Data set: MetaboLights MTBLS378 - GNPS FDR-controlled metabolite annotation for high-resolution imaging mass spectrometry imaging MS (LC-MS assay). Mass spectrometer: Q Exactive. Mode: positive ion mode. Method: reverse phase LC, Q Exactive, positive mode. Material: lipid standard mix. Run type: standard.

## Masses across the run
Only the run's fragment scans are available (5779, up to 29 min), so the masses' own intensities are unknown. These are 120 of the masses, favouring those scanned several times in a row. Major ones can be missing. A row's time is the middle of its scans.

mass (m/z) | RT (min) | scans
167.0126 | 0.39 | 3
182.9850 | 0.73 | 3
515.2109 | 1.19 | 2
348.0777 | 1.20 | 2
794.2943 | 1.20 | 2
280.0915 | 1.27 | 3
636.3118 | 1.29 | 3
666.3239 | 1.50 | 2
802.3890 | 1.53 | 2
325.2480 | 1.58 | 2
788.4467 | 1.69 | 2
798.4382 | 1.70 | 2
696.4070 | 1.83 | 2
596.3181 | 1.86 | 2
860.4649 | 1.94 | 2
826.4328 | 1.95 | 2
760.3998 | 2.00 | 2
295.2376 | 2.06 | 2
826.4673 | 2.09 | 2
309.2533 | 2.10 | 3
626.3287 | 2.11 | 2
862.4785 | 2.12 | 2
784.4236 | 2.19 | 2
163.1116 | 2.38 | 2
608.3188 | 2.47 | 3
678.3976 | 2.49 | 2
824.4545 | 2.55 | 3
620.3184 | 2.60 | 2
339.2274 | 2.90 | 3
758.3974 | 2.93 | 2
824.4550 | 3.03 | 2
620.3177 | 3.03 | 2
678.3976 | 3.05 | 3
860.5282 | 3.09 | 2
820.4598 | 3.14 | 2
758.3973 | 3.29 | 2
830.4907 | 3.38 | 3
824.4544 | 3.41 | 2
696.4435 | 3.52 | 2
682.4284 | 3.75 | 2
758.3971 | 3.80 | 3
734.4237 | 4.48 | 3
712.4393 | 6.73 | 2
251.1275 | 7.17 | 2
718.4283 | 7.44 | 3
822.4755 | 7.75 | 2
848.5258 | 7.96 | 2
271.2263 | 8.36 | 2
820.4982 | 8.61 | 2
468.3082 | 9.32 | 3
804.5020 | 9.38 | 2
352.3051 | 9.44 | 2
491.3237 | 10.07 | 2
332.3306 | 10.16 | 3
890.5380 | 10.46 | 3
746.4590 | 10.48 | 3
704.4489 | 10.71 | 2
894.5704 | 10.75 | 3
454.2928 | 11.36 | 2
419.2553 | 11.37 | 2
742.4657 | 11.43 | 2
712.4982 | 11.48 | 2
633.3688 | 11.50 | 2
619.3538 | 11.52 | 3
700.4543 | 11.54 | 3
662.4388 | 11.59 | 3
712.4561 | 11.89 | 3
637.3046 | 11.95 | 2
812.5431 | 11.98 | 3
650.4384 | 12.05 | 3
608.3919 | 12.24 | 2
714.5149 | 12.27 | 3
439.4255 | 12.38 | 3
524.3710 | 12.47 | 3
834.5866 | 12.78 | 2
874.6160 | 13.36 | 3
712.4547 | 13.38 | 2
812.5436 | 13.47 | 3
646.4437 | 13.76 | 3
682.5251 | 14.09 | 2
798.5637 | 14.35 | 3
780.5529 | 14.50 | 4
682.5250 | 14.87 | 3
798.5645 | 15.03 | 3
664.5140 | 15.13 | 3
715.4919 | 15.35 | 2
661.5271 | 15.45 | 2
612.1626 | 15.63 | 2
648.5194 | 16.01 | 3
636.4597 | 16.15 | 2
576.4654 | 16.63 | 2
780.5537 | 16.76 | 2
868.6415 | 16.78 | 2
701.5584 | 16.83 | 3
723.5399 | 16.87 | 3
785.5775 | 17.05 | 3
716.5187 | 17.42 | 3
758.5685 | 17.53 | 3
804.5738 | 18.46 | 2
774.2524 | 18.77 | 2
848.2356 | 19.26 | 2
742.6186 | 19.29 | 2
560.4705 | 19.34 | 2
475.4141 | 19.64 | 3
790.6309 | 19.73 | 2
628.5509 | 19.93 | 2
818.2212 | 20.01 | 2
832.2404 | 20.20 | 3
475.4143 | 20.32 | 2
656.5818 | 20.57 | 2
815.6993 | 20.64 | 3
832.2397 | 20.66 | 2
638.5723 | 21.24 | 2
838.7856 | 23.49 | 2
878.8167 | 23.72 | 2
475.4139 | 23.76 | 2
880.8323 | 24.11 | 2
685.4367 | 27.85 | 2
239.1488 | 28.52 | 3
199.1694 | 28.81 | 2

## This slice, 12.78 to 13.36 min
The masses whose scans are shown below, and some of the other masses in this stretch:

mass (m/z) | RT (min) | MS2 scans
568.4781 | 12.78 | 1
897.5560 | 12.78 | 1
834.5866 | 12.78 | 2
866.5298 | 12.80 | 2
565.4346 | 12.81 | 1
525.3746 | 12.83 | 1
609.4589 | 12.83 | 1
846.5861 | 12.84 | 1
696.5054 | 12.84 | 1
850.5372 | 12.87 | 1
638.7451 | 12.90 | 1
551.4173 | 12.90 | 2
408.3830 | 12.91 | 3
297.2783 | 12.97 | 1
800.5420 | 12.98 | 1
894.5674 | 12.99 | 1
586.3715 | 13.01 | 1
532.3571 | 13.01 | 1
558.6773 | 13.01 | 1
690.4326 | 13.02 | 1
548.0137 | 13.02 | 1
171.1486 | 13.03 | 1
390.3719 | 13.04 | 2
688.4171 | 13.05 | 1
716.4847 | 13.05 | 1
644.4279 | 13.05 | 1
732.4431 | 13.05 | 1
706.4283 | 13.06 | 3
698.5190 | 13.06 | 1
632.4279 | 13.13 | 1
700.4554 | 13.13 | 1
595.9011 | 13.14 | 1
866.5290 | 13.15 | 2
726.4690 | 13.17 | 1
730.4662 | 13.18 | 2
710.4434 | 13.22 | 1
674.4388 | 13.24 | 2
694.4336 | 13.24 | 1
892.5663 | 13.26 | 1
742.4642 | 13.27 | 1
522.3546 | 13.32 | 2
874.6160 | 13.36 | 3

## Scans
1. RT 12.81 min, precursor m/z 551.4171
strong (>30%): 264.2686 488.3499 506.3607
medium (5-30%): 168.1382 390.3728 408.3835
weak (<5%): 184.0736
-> Likely formula C28H56NO6P ([M+NH4]+, ion C28H60N2O6P+).

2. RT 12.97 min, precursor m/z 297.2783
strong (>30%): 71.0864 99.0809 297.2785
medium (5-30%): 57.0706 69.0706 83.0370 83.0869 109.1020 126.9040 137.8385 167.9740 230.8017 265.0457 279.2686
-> The ion is C19H37O2+. Estimated probability 0.99.
Chance of each structure for C19H36O2 [M+H]+: nonadecane-6,8-dione, CCCCCCCCCCCC(=O)CC(=O)CCCCC: 0.17; none of these: 0.83
Peak assignments: m/z 57.0706 C4H9+; m/z 69.0706 C5H9+; m/z 71.0864 C5H11+; m/z 99.0809 C6H11O+; m/z 109.1020 C8H13+; m/z 279.2686 C19H35O+ (H2O lost); m/z 297.2785 precursor

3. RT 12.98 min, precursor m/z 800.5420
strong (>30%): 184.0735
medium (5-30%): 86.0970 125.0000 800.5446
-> Likely formula C43H78NO10P ([M+H]+, ion C43H79NO10P+). Estimated probability 0.78. Likely class: Glycerophospholipids.
Peak assignments: m/z 86.0970 C5H12N+; m/z 800.5446 precursor

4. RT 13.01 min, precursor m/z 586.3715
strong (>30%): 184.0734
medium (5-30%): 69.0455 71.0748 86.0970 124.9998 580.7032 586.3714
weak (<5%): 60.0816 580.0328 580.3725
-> By mass alone: 86.0970 C5H12N+, 69.0455 C3H5N2+. Formula: undetermined. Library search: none.

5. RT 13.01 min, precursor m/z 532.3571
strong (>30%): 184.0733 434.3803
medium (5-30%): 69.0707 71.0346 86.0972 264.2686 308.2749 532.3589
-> By mass alone: 86.0972 C5H12N+, 69.0707 C5H9+. Formula: undetermined. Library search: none.

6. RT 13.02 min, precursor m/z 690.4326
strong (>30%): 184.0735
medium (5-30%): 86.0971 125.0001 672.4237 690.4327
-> C35H65NO10P+ fits the precursor's mass; [M+H]+ of C35H64NO10P. Structure not assigned.
Peak assignments: m/z 86.0971 C5H12N+; m/z 672.4237 C35H63NO9P+ (H2O lost); m/z 690.4327 precursor

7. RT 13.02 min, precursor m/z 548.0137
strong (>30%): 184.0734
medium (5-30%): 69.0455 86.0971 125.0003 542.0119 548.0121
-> By mass alone: 86.0971 C5H12N+, 69.0455 C3H5N2+. Formula: undetermined. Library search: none.

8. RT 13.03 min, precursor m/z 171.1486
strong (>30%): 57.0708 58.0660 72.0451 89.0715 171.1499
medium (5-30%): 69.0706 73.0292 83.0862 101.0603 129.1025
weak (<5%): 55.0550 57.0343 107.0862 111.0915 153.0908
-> Likely formula C9H18N2O ([M+H]+, ion C9H19N2O+). Estimated probability 0.90.
Chance of each structure for C9H18N2O [M+H]+: 3-Cyclohexyl-1,1-dimethylurea, CN(C)C(=O)NC1CCCCC1: 0.34; none of these: 0.66
Peak assignments: m/z 55.0550 C4H7+; m/z 57.0343 C3H5O+; m/z 57.0708 C4H9+; m/z 58.0660 C3H8N+; m/z 69.0706 C5H9+; m/z 72.0451 C3H6NO+ (C6H13N lost); m/z 83.0862 C6H11+ (C3H8N2O lost); m/z 89.0715 C3H9N2O+ (C6H10 lost); m/z 107.0862 C8H11+; m/z 111.0915 C6H11N2+ (C3H8O lost); m/z 129.1025 C6H13N2O+ (C3H6 lost); m/z 171.1499 precursor

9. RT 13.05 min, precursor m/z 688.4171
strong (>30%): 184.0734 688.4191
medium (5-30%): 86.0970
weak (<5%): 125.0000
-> Likely formula C35H62NO10P ([M+H]+, ion C35H63NO10P+). Estimated probability 0.86.
Peak assignments: m/z 86.0970 C5H12N+; m/z 688.4191 precursor

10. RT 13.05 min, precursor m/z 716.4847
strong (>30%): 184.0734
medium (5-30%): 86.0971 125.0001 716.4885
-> By mass alone: 86.0971 C5H12N+. Formula candidates: C38H71NO9P+, score 0.78. The first would be C38H70NO9P as [M+H]+. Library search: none.

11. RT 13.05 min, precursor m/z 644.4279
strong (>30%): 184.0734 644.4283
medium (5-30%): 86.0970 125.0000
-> [M+H]+ of PC 26:3, C34H62NO8P (rule-based lipid annotation). Sum composition; the individual chains are not resolved.
Peak assignments: m/z 86.0970 C5H12N+; m/z 644.4283 precursor

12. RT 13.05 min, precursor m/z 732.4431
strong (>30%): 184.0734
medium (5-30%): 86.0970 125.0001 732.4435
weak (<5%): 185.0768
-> Best ion formula, uncertain: C37H67NO11P+. Estimated probability 0.65.
Peak assignments: m/z 86.0970 C5H12N+; m/z 732.4435 precursor

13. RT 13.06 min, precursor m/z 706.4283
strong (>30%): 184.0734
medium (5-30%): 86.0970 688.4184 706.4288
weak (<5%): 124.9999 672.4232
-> Best ion formula, uncertain: C35H65NO11P+.
Peak assignments: m/z 86.0970 C5H12N+; m/z 706.4288 precursor

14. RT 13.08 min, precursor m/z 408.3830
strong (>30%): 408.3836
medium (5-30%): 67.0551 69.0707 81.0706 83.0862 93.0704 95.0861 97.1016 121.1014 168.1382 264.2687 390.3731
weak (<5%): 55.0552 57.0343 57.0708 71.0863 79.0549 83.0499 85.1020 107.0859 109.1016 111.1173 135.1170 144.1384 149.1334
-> The ion is C26H50NO2+. Estimated probability 1.00.
Peak assignments: m/z 55.0552 C4H7+; m/z 57.0343 C3H5O+; m/z 57.0708 C4H9+; m/z 67.0551 C5H7+; m/z 69.0707 C5H9+; m/z 71.0863 C5H11+; m/z 79.0549 C6H7+; m/z 81.0706 C6H9+; m/z 83.0499 C5H7O+; m/z 83.0862 C6H11+; m/z 85.1020 C6H13+; m/z 93.0704 C7H9+; m/z 95.0861 C7H11+; m/z 97.1016 C7H13+; m/z 107.0859 C8H11+; m/z 109.1016 C8H13+; m/z 111.1173 C8H15+; m/z 121.1014 C9H13+; m/z 135.1170 C10H15+; m/z 144.1384 C8H18NO+; m/z 149.1334 C11H17+; m/z 168.1382 C10H18NO+; m/z 264.2687 C18H34N+; m/z 390.3731 C26H48NO+ (H2O lost); m/z 408.3836 precursor

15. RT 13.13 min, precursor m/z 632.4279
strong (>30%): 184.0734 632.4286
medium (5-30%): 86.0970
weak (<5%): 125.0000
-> The ion is best explained as C33H63NO8P+.
Peak assignments: m/z 86.0970 C5H12N+; m/z 632.4286 precursor

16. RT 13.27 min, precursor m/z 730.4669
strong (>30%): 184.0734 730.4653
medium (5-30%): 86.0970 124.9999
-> Likely formula C38H68NO10P ([M+H]+, ion C38H69NO10P+). Estimated probability 0.84. Likely class: Glycerophospholipids.
Peak assignments: m/z 86.0970 C5H12N+; m/z 730.4653 precursor

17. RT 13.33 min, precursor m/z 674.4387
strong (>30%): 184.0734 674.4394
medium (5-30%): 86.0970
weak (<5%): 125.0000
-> Best ion formula, uncertain: C35H65NO9P+. Estimated probability 0.90. Likely class: Glycerophospholipids.
Peak assignments: m/z 86.0970 C5H12N+; m/z 674.4394 precursor

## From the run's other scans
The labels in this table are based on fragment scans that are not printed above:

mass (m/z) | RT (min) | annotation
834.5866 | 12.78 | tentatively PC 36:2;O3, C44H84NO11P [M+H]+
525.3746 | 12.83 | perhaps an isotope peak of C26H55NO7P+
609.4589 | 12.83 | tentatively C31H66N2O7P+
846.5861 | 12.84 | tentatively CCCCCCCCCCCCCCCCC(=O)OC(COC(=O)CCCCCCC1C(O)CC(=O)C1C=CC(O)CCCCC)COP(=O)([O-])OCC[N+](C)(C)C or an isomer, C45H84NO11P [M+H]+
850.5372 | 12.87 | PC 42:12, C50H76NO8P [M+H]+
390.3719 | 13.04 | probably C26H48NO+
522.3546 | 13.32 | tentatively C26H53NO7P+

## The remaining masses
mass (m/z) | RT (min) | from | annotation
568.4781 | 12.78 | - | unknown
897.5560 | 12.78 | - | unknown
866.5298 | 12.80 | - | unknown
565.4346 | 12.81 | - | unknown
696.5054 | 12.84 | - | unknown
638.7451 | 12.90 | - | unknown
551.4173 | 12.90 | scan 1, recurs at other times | probably C28H56NO6P [M+NH4]+ (perhaps background, or a peak's tail)
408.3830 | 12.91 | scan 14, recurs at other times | C26H50NO2+ (perhaps background, or a peak's tail)
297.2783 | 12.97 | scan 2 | C19H37O2+
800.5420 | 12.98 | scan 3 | probably C43H78NO10P [M+H]+
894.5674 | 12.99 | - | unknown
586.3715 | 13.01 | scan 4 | unknown
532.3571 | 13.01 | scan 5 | unknown
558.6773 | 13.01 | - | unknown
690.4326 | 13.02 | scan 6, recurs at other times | probably C35H64NO10P [M+H]+ (perhaps background, or a peak's tail)
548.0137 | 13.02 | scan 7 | unknown
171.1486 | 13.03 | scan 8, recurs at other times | probably C9H18N2O [M+H]+ (perhaps background, or a peak's tail)
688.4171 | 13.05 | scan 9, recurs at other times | probably C35H62NO10P [M+H]+ (perhaps background, or a peak's tail)
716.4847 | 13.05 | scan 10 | unknown
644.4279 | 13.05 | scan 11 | PC 26:3, C34H62NO8P [M+H]+
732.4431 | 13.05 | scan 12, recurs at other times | tentatively C37H67NO11P+ (perhaps background, or a peak's tail)
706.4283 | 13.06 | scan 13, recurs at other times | tentatively C35H65NO11P+ (perhaps background, or a peak's tail)
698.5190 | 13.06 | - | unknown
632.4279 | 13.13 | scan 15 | C33H63NO8P+
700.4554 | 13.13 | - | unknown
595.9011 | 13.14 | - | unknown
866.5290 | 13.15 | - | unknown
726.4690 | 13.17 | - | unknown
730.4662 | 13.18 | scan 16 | probably C38H68NO10P [M+H]+
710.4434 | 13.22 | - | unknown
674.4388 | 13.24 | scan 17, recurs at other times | tentatively C35H65NO9P+ (perhaps background, or a peak's tail)
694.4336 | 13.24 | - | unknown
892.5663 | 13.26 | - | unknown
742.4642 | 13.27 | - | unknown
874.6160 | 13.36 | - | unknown